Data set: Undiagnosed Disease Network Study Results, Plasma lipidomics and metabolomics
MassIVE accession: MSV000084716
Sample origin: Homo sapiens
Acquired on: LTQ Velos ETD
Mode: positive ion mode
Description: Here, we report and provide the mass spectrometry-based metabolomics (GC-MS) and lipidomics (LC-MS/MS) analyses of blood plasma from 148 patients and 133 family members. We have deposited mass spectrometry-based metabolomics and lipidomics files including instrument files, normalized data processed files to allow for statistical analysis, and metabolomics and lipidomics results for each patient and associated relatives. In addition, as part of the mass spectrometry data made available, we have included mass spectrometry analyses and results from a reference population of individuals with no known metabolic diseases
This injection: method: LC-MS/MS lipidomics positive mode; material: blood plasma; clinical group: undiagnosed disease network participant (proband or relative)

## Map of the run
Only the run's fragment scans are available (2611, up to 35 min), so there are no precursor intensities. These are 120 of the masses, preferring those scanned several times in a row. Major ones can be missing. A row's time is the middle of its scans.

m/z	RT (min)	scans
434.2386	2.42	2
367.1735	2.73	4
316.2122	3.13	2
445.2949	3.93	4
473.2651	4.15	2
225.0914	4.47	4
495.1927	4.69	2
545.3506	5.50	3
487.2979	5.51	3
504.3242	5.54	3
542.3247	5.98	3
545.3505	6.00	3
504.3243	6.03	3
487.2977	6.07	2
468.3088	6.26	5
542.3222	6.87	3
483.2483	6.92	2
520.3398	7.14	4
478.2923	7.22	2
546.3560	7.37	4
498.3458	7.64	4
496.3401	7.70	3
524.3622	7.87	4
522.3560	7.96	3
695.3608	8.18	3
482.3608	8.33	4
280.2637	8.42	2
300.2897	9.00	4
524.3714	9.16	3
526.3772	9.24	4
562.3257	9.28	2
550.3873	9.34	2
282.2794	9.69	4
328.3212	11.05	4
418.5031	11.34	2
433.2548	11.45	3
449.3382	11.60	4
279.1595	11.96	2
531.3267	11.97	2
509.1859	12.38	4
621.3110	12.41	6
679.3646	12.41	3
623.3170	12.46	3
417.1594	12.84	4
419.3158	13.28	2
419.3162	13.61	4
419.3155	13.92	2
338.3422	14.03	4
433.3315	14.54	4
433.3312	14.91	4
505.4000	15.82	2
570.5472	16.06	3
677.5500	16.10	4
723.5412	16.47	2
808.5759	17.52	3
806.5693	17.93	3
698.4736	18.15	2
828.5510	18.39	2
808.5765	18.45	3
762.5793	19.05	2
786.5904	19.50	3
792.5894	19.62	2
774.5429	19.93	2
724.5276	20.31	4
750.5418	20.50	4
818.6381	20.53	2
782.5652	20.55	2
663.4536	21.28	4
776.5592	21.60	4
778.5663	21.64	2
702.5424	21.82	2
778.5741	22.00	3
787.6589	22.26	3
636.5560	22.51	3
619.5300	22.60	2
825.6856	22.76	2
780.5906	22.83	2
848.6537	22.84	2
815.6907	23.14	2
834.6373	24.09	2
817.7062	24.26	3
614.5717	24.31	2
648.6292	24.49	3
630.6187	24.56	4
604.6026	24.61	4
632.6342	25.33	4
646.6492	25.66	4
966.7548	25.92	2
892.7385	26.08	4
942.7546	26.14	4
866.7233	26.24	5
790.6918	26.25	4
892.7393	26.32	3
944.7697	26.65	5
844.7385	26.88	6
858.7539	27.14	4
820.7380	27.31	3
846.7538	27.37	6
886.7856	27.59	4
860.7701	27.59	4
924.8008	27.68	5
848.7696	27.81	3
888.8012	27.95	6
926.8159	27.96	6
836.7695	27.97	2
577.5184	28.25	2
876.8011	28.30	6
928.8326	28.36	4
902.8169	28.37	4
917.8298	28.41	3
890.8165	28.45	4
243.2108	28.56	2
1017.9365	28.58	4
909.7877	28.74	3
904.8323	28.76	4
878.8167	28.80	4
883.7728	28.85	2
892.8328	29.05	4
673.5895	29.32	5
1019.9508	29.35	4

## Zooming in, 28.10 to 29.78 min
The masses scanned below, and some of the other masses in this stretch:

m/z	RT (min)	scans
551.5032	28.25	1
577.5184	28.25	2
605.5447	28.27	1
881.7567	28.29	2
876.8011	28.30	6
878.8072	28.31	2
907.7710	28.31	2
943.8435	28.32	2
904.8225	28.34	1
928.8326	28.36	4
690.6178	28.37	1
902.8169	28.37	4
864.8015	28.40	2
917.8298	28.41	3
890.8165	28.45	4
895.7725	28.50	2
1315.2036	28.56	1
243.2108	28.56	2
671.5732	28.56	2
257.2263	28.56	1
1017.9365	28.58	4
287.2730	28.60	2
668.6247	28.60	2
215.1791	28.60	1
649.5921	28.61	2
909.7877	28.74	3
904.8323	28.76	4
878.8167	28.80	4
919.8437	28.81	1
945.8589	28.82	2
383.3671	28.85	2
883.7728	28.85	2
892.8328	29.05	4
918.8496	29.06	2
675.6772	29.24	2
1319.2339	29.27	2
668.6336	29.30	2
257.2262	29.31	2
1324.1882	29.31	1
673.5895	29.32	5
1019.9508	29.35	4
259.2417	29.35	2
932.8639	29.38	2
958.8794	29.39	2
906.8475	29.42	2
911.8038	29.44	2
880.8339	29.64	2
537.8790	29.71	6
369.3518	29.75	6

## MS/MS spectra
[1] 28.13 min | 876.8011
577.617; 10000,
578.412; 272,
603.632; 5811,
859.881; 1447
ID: Ion formula C55H106NO6+; adduct and structure open. A better scan would help confirm this.

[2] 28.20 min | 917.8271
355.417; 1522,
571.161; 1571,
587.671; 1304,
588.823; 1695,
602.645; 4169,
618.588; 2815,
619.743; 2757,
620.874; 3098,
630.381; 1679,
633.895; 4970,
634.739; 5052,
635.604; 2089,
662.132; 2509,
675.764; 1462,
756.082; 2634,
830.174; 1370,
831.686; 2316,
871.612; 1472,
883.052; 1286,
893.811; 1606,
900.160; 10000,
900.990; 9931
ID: Tentative composition C57H109N2O6+. Another ion of the same compound would help confirm this.

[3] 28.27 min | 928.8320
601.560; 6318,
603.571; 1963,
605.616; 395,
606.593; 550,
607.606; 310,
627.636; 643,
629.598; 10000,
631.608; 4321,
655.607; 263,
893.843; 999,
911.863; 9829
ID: Ion formula C59H110NO6+; adduct and structure open. A better scan would help confirm this.

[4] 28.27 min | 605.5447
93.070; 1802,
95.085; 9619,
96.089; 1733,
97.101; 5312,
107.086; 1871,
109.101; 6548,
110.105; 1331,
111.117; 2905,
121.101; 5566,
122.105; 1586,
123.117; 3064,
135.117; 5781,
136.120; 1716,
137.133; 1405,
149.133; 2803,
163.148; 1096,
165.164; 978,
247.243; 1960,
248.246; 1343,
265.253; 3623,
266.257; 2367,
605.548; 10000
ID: Small ions: 165.164 C12H21+, 163.148 C12H19+, 149.133 C11H17+, 137.133 C10H17+, 135.117 C10H15+, 123.117 C9H15+, 121.101 C9H13+, 111.117 C8H15+, 109.101 C8H13+, 107.086 C8H11+, 97.101 C7H13+, 95.085 C7H11+, 93.070 C7H9+. Formula: undetermined. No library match.

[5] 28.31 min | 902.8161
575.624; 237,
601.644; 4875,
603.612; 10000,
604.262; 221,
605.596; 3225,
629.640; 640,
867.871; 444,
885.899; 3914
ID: Tentative composition C57H108NO6+.

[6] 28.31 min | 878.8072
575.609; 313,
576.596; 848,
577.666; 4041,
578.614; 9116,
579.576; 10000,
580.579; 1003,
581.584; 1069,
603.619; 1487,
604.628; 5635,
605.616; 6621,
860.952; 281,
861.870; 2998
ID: Ion formula C55H106NO6+; adduct and structure open. The selected precursor is its M+2 isotope peak.

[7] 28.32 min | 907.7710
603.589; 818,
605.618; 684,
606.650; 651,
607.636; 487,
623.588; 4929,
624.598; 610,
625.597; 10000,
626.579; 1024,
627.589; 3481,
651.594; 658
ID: Ion formula C57H104NaO6+; adduct and structure open. A better scan would help confirm this.

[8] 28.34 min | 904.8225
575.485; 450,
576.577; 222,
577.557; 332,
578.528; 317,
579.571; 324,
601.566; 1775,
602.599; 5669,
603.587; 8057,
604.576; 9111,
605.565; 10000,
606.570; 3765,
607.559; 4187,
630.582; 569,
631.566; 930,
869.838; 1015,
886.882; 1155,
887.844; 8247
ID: Tentative composition C57H108NO6+. The selected precursor is its M+2 isotope peak.

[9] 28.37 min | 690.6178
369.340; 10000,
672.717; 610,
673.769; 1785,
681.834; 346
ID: Tentative composition C47H80NO2+. A better scan would help confirm this.
Peak formulas, by exact mass: 369.340 C26H43N+•

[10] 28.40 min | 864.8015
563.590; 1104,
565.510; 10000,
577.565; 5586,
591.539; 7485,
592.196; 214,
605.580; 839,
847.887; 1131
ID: Ion formula C54H106NO6+; adduct and structure open.

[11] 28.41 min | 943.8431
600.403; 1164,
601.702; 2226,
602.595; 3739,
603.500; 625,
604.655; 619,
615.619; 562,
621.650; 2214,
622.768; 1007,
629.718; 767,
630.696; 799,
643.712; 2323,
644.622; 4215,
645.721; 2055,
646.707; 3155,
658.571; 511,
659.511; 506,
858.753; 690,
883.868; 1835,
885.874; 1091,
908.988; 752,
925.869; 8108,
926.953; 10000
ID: Tentative composition C59H111N2O6+. Another ion of the same compound would help confirm this.

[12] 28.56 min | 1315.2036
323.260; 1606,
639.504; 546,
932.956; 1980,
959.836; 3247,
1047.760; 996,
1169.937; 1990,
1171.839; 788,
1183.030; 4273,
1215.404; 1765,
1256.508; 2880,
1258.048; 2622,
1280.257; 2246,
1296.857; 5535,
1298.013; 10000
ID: Tentative composition C90H156NO4+. Another ion of the same compound would help confirm this.

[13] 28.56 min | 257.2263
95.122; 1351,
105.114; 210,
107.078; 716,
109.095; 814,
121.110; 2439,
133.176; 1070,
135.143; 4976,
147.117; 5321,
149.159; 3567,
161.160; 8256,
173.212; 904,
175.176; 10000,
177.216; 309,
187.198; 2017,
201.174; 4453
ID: Ion formula C19H29+; adduct and structure open. A better scan would help confirm this. Much of the strong signal is not assigned to this ion.

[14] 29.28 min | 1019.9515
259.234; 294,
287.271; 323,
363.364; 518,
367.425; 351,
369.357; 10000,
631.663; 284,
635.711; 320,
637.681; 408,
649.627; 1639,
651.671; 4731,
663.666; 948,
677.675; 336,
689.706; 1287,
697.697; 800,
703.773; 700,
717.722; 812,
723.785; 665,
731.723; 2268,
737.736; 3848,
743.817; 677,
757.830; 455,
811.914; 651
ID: Tentative composition C72H123O2+. A better scan would help confirm this. Much of the strong signal is not assigned to this ion.

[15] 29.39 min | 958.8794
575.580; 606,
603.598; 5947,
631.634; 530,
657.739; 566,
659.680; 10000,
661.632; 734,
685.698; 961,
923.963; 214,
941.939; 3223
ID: Ion formula C61H116NO6+; adduct and structure open. A better scan would help confirm this.

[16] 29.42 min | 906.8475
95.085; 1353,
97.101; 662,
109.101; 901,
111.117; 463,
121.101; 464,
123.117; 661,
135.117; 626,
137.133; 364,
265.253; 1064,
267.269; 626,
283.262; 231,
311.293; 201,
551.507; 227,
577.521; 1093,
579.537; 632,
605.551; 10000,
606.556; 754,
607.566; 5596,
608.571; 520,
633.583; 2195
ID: triacylglycerol; TG 54:1; C57H108O6; [M+NH4]+.
Peak formulas, by exact mass: 95.085 C7H11+; 97.101 C7H13+; 109.101 C8H13+; 111.117 C8H15+; 121.101 C9H13+; 123.117 C9H15+; 135.117 C10H15+; 265.253 C18H33O+; 267.269 C18H35O+; 577.521 C37H69O4+; 579.537 C37H71O4+; 605.551 C39H73O4+; 607.566 C39H75O4+; 633.583 C41H77O4+

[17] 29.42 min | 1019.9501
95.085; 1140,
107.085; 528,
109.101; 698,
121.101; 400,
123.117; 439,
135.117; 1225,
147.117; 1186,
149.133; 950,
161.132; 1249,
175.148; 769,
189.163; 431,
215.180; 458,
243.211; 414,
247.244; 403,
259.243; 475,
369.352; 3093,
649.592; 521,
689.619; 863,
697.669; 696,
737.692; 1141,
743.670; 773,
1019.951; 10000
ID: C72H123O2+; most likely C72H122O2 as [M+H]+. No structure assigned. A better scan would help confirm this.
Peak formulas, by exact mass: 95.085 C7H11+; 107.085 C8H11+; 109.101 C8H13+; 121.101 C9H13+; 123.117 C9H15+; 135.117 C10H15+; 147.117 C11H15+; 149.133 C11H17+; 161.132 C12H17+; 175.148 C13H19+; 189.163 C14H21+; 215.180 C16H23+; 243.211 C18H27+; 259.243 C19H31+; 369.352 C27H45+; 649.592 C45H77O2+; 743.670 C52H87O2+; 1019.951 C72H123O2+ (precursor)
Chance of each structure for C72H122O2 [M+H]+: CC(C)CCCC(C)C1CCC2C3CC=C4CC(CCCCCCCCC=CCCCCCCCC(=O)OC5CCC6(C)C(=CCC7C6CCC6(C)C(C(C)CCCC(C)C)CCC76)C5)CCC4(C)C3CCC12C (0.25); other (0.75)

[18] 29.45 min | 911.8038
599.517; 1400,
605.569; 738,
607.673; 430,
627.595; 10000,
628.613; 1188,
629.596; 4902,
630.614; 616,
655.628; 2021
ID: Elutes with scan 16, and the two masses fit one molecule, C57H108O6, as [M+NH4]+ there and [M+Na]+ here. That would make the ion C57H108NaO6+.
Peak formulas, by exact mass: 607.673 C42H87O+; 627.595 C39H79O5+

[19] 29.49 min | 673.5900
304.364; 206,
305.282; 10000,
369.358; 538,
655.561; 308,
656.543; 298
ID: C45H78NaO2+; most likely C45H78O2 as [M+Na]+. No structure assigned. Class: Steroids and steroid derivatives. A better scan would help confirm this.
Peak formulas, by exact mass: 305.282 C19H38NaO+

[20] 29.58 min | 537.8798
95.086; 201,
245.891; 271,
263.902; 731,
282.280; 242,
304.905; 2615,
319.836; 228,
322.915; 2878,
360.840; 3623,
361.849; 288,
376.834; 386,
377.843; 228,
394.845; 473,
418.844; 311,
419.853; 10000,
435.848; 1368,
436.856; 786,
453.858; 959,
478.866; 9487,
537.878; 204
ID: Likely inorganic or metal-containing ion.

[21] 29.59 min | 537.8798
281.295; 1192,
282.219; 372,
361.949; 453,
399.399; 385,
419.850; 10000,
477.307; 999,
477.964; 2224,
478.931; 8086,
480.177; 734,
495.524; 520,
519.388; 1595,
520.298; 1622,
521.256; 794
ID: Likely inorganic or metal-containing ion. A better scan would help confirm this.

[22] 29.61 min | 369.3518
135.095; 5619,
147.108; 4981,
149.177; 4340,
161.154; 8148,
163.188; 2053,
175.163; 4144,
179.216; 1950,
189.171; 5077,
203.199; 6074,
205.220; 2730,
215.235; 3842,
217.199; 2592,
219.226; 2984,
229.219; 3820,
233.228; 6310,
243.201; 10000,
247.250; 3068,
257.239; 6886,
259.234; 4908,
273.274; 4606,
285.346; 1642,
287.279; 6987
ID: Ion formula C27H45+; adduct and structure open. A better scan would help confirm this. Much of the strong signal is not assigned to this ion.

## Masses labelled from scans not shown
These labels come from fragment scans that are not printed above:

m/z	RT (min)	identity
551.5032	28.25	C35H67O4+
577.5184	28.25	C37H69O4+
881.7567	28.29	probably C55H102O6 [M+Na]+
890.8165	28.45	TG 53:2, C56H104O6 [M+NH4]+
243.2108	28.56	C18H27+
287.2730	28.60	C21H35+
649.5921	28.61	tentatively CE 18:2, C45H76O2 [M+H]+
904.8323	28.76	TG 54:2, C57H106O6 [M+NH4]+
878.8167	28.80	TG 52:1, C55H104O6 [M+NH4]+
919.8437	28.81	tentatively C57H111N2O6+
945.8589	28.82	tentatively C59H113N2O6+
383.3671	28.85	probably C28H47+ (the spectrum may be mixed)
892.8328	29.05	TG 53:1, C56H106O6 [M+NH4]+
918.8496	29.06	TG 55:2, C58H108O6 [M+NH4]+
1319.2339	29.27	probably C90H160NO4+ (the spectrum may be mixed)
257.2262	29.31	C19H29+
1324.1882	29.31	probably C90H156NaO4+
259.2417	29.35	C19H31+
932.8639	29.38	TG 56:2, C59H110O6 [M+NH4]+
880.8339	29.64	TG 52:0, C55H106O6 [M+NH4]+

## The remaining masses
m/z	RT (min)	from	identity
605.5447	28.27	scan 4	unassigned
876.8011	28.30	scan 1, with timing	probably [M+NH4]+ of the molecule that gives 881.7567 (C55H102O6)
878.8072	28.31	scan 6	perhaps an isotope peak of C55H106NO6+
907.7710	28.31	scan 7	probably C57H104NaO6+
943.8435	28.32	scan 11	tentatively C59H111N2O6+
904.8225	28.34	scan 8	perhaps an isotope peak of C57H108NO6+
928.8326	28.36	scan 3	probably C59H110NO6+
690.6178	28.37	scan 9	tentatively C47H80NO2+
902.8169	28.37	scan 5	tentatively C57H108NO6+
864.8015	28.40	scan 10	probably C54H106NO6+
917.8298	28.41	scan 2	tentatively C57H109N2O6+
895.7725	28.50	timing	probably [M+Na]+ of the molecule that gives 890.8165 (TG 53:2)
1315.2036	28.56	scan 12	tentatively C90H156NO4+
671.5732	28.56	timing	probably [M+Na]+ of the molecule that gives 649.5921 (tentatively CE 18:2)
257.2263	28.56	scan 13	probably C19H29+ (the spectrum may be mixed)
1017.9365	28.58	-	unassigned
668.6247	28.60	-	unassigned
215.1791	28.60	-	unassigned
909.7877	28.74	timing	probably [M+Na]+ of the molecule that gives 904.8323 (TG 54:2)
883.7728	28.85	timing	probably [M+Na]+ of the molecule that gives 878.8167 (TG 52:1)
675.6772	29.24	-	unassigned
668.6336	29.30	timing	probably [M+NH4]+ of the molecule that gives 673.5895 (C45H78O2)
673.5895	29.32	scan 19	probably C45H78O2 [M+Na]+
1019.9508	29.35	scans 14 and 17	probably C72H122O2 [M+H]+
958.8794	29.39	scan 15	probably C61H116NO6+
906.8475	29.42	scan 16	TG 54:1, C57H108O6 [M+NH4]+
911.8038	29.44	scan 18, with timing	probably [M+Na]+ of the molecule that gives 906.8475 (TG 54:1)
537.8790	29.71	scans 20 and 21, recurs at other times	probably an inorganic or metal-containing ion (perhaps background, or a peak's tail)
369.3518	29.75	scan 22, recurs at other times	probably C27H45+ (the spectrum may be mixed) (perhaps background, or a peak's tail)

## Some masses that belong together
- At 28.29 min, 2 masses probably come from one molecule, C55H102O6: 881.7567 [M+Na]+ and 876.8011 [M+NH4]+.
- At 28.45 min, 2 masses probably come from one molecule, TG 53:2 (C56H104O6): 890.8165 [M+NH4]+ and 895.7725 [M+Na]+.
- At 28.61 min, 2 masses probably come from one molecule, tentatively CE 18:2 (C45H76O2): 649.5921 [M+H]+ and 671.5732 [M+Na]+.
- At 28.76 min, 2 masses probably come from one molecule, TG 54:2 (C57H106O6): 904.8323 [M+NH4]+ and 909.7877 [M+Na]+.
- At 28.80 min, 2 masses probably come from one molecule, TG 52:1 (C55H104O6): 878.8167 [M+NH4]+ and 883.7728 [M+Na]+.
- At 29.32 min, 2 masses probably come from one molecule, C45H78O2: 673.5895 [M+Na]+ and 668.6336 [M+NH4]+.
- At 29.42 min, 2 masses probably come from one molecule, TG 54:1 (C57H108O6): 906.8475 [M+NH4]+ and 911.8038 [M+Na]+.